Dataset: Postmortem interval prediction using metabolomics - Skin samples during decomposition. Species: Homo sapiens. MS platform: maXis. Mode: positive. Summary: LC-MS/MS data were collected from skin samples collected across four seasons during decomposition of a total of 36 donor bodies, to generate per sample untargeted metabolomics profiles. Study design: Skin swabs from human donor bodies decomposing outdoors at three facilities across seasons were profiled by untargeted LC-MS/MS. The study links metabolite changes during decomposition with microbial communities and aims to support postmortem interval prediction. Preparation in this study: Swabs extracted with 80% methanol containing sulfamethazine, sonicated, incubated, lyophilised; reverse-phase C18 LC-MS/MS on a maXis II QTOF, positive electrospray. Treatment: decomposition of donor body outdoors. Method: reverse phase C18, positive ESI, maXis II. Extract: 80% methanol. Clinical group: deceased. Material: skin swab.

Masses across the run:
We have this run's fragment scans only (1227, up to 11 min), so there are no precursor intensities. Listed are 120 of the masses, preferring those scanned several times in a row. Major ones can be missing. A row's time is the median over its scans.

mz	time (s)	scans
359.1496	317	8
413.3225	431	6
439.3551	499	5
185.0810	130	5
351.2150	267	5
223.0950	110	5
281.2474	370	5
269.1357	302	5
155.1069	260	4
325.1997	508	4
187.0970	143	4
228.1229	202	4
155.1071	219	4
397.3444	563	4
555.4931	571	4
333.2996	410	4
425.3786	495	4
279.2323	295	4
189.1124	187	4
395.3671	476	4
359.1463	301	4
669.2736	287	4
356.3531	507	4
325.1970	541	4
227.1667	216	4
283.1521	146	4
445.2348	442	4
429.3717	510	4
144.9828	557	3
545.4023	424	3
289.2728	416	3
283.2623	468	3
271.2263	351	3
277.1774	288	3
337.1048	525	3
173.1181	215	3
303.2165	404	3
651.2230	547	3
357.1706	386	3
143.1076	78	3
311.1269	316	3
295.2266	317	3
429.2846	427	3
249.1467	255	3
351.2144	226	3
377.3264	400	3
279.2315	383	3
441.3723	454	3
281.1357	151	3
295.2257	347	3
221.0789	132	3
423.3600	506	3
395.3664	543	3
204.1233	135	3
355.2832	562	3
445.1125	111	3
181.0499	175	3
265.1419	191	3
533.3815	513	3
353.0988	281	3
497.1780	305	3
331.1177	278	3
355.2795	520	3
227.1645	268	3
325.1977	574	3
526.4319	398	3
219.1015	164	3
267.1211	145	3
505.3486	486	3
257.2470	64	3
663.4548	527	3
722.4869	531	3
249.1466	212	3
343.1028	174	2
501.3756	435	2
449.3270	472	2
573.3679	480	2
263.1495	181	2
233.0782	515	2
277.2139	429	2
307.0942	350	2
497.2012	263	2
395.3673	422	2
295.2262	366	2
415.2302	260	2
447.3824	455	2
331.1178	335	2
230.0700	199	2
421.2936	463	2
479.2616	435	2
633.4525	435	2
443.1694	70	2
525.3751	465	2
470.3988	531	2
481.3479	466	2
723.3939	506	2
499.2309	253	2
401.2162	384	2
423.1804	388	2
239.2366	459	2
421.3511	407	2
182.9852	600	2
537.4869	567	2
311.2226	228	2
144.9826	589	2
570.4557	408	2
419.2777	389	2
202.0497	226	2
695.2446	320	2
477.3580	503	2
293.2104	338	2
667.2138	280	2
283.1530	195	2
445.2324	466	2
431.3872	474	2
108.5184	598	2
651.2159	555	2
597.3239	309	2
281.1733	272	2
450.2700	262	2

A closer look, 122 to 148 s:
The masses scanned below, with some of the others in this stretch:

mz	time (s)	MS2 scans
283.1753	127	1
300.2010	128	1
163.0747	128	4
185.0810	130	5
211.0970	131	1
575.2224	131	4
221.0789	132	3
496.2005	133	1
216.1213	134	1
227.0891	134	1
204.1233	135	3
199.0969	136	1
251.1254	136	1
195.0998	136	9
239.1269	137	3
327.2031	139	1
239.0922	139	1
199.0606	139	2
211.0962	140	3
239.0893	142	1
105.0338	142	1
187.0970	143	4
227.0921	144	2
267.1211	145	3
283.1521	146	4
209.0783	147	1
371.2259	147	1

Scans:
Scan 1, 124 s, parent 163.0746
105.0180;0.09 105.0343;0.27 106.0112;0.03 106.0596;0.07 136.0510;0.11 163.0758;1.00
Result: Ion formula C10H11O2+; adduct and structure open. Possibly formed in the source.
Assigned peaks: 163.0758 = C10H11O2+ (precursor); 105.0343 = C7H5O+ (C3H6O lost)

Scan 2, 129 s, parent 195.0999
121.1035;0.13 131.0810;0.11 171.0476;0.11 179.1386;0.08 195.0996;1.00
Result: Ion formula probably C11H15O3+. A better scan would help confirm this.

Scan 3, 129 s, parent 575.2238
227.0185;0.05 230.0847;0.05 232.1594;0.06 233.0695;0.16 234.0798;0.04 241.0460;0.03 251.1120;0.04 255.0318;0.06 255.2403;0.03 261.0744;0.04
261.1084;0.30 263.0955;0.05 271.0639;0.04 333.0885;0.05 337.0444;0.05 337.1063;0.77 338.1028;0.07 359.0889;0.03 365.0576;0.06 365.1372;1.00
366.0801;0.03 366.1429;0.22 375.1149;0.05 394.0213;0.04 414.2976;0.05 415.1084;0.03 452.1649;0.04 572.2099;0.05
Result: Ion C31H36NaO9+, likely [M+Na]+ of C31H36O9; structure open.
Assigned peaks: 261.1084 = C13H18NaO4+; 251.1120 = C10H19O7+

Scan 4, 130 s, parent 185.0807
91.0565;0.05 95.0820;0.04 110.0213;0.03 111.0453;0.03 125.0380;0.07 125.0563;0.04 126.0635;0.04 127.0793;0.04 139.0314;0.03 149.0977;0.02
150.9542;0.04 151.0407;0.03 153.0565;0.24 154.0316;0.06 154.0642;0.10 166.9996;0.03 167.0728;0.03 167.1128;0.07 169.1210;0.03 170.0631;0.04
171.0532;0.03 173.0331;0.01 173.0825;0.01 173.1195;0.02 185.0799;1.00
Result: Ion formula probably C9H13O4+.

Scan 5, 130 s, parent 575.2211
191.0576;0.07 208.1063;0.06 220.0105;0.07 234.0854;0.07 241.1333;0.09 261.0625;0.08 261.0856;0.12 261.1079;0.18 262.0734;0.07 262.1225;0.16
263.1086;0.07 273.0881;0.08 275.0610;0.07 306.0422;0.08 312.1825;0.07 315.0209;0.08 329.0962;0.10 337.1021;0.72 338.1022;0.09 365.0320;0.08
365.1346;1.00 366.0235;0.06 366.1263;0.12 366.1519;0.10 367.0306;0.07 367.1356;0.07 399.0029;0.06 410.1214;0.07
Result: Ion C31H36NaO9+, likely [M+Na]+ of C31H36O9; structure open. A better scan would help confirm this.
Assigned peaks: 337.1021 = C18H18NaO5+; 329.0962 = C16H18NaO6+; 261.1079 = C13H18NaO4+; 261.0625 = C10H13O8+

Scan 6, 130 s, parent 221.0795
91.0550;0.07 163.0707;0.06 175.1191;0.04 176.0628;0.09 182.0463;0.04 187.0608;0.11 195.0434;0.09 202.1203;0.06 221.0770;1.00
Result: Ion formula probably C10H14NaO4+. Another ion of the same compound would help confirm this.

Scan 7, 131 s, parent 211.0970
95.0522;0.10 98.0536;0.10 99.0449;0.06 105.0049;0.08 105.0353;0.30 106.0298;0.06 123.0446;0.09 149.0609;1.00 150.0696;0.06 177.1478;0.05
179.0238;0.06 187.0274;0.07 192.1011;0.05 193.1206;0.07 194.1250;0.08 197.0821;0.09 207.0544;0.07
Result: [M+H]+ of C11H14O4, probably 2-(2-Hydroxyethoxy)ethyl benzoate, O=C(OCCOCCO)c1ccccc1. Likely class: Benzene and substituted derivatives. A better scan would help confirm this.
Possible structures for C11H14O4 [M+H]+ (probability): 2-(2-Hydroxyethoxy)ethyl benzoate, O=C(OCCOCCO)c1ccccc1, p=0.70; something else, p=0.30
Assigned peaks: 197.0821 = C10H13O4+ (CH2 lost); 149.0609 = C9H9O2+ (*CCOC(=O)c1ccccc1); 123.0446 = C7H7O2+ (*OC(=O)c1ccccc1); 105.0353 = C7H5O+ benzoyl; 99.0449 = C5H7O2+

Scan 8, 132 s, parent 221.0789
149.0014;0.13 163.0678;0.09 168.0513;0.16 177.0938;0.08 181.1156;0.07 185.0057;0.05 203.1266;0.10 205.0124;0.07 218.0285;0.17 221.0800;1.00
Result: Ion formula C10H14NaO4+; adduct and structure open. Another ion of the same compound would help confirm this.

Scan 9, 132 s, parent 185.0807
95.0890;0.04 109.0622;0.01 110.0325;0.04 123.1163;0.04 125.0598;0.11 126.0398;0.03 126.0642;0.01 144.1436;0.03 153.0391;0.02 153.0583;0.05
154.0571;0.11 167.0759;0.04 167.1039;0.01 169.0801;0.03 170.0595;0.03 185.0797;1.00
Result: Ion C9H13O4+, likely [M+H]+ of C9H12O4; structure open.

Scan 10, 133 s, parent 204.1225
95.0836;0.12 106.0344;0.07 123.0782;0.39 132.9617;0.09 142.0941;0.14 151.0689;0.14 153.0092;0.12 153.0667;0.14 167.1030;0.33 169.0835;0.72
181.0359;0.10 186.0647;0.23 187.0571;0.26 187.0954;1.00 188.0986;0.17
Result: Ion formula probably C9H18NO4+. Some main peaks are unassigned, so the spectrum may be mixed.

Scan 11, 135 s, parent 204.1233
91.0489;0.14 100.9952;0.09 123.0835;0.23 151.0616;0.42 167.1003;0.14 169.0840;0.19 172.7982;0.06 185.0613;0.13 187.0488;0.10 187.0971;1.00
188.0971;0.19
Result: Ion formula C9H18NO4+; adduct and structure open. A better scan would help confirm this.

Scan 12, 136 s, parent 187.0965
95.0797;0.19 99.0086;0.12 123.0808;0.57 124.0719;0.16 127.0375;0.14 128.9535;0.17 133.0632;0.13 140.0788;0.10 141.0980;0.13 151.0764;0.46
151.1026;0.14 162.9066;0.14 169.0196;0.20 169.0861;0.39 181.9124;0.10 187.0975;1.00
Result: Ion C9H15O4+, likely [M+H]+ of C9H14O4; structure open. A better scan would help confirm this.
Assigned peaks: 187.0975 = C9H15O4+ (precursor); 169.0861 = C9H13O3+ (H2O lost); 151.0764 = C9H11O2+ (2 H2O lost); 133.0632 = C9H9O+ (3 H2O lost); 127.0375 = C6H7O3+ (C3H8O lost); 123.0808 = C8H11O+ (CH2O2 + H2O lost); 99.0086 = C4H3O3+ (C5H12O lost)

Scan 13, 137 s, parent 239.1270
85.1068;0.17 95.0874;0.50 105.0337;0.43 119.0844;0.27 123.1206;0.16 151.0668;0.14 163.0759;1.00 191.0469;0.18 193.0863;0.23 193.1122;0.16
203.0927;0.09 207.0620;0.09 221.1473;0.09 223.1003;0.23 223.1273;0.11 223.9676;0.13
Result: Ion C13H19O4+, likely [M+H]+ of C13H18O4; structure open. A better scan would help confirm this.
Assigned peaks: 193.0863 = C11H13O3+ (C2H6O lost); 163.0759 = C10H11O2+ (C3H8O2 lost); 119.0844 = C9H11+; 105.0337 = C7H5O+

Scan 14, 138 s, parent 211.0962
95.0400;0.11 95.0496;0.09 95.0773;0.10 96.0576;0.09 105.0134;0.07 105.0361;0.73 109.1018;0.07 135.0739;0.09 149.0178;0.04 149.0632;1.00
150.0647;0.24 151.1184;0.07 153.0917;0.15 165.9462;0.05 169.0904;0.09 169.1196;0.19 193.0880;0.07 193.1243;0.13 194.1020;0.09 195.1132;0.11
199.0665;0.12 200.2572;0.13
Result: Ion formula C11H15O4+; adduct and structure open. A better scan would help confirm this. Some main peaks are unassigned, so the spectrum may be mixed.

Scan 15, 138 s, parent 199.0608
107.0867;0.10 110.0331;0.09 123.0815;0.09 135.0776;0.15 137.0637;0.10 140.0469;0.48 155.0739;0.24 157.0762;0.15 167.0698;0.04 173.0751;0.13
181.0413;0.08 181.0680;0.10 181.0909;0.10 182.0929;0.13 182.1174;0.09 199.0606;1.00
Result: Ion formula probably C9H11O5+.

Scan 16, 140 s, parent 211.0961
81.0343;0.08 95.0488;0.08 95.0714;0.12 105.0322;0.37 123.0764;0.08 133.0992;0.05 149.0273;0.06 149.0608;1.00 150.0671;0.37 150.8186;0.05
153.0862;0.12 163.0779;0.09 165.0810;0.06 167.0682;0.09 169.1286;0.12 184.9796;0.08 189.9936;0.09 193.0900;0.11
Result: [M+H]+ of C11H14O4, probably 2-(2-Hydroxyethoxy)ethyl benzoate, O=C(OCCOCCO)c1ccccc1. A better scan would help confirm this.
Possible structures for C11H14O4 [M+H]+ (probability): 2-(2-Hydroxyethoxy)ethyl benzoate, O=C(OCCOCCO)c1ccccc1, p=0.77; something else, p=0.23
Assigned peaks: 149.0608 = C9H9O2+ (*CCOC(=O)c1ccccc1); 105.0322 = C7H5O+ benzoyl; 95.0488 = C6H7O+; 81.0343 = C5H5O+

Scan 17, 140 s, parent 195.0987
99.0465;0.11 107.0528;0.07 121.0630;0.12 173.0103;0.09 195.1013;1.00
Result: Ion formula probably C11H15O3+. A better scan would help confirm this.

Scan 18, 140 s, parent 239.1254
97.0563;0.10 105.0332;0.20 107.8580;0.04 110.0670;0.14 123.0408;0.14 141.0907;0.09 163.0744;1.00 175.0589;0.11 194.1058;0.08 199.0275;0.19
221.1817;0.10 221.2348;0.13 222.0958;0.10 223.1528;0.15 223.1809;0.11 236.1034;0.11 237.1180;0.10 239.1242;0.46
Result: Ion C13H19O4+, likely [M+H]+ of C13H18O4; structure open. A better scan would help confirm this.
Assigned peaks: 163.0744 = C10H11O2+ (C3H8O2 lost); 141.0907 = C8H13O2+ (C5H6O2 lost); 105.0332 = C7H5O+

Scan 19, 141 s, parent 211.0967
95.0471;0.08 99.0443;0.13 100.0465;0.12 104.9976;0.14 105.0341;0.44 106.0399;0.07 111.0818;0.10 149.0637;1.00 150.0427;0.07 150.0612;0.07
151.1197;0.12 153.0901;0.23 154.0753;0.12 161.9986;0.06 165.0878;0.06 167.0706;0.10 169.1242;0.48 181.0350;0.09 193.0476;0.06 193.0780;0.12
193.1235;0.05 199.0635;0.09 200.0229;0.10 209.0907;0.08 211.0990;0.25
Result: Ion formula C11H15O4+; adduct and structure open. A better scan would help confirm this. Some main peaks are unassigned, so the spectrum may be mixed.

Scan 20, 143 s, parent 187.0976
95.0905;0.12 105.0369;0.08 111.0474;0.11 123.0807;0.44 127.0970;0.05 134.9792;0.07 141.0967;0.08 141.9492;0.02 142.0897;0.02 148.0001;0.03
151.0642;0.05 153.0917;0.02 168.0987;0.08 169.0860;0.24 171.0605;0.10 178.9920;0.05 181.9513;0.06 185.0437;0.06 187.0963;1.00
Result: Ion formula C9H15O4+; adduct and structure open. A better scan would help confirm this.

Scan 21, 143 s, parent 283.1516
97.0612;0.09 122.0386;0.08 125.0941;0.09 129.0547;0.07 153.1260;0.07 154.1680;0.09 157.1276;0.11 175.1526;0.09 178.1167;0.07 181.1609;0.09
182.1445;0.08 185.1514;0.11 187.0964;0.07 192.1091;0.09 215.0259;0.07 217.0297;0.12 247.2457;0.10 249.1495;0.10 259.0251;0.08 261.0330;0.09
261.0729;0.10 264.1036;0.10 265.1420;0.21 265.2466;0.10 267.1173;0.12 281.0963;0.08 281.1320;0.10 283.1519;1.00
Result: Ion formula probably C15H23O5+. A better scan would help confirm this.

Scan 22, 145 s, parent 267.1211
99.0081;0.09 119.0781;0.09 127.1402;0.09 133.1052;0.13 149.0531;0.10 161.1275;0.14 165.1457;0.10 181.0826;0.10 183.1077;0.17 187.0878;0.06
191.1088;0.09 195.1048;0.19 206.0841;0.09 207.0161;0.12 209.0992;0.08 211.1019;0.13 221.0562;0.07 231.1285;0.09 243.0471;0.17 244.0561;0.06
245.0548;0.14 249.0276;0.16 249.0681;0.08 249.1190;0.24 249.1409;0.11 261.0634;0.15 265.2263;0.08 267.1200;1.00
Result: Ion formula probably C14H19O5+. A better scan would help confirm this. Some main peaks are unassigned, so the spectrum may be mixed.

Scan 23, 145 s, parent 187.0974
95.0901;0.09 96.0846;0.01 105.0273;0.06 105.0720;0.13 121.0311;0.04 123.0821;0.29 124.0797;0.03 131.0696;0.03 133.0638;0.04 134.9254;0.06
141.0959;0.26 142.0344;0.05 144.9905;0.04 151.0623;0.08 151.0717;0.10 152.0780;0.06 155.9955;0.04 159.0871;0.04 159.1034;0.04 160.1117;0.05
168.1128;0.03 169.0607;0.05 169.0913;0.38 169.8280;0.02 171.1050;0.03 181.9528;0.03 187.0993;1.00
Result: Neutral losses: CH2O2 + H2O to 123.0821. By mass alone: 123.0821 C8H11O+.

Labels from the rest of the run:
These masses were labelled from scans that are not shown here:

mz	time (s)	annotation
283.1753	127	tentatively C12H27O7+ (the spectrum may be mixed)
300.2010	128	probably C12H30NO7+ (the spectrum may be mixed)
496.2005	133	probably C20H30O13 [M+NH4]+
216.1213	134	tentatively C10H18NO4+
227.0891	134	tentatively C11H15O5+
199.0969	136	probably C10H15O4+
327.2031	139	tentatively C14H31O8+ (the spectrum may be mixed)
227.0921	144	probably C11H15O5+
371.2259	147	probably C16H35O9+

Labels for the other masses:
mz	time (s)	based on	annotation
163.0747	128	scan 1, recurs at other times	C10H11O2+ (perhaps background, or a peak's tail)
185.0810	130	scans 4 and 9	probably C9H12O4 [M+H]+
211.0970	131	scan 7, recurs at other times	likely 2-(2-Hydroxyethoxy)ethyl benzoate, C11H14O4 [M+H]+, usually a lab contaminant (perhaps background, or a peak's tail)
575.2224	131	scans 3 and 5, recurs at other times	probably C31H36O9 [M+Na]+ (perhaps background, or a peak's tail)
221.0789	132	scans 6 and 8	tentatively C10H14NaO4+
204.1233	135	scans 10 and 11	tentatively C9H18NO4+ (the spectrum may be mixed)
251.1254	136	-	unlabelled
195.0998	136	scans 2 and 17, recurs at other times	tentatively C11H15O3+ (perhaps background, or a peak's tail)
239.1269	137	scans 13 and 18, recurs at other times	probably C13H18O4 [M+H]+ (perhaps background, or a peak's tail)
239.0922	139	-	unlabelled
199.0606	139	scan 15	tentatively C9H11O5+
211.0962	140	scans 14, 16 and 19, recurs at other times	likely 2-(2-Hydroxyethoxy)ethyl benzoate, C11H14O4 [M+H]+, usually a lab contaminant (perhaps background, or a peak's tail)
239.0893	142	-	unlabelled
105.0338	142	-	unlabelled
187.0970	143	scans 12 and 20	probably C9H14O4 [M+H]+
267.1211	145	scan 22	tentatively C14H19O5+ (the spectrum may be mixed)
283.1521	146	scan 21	tentatively C15H23O5+
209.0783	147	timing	probably [M+Na]+ of the molecule that gives 187.0970 (C9H14O4)

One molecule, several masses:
- At 143 s, 2 masses probably come from one molecule, C9H14O4: 187.0970 [M+H]+ and 209.0783 [M+Na]+.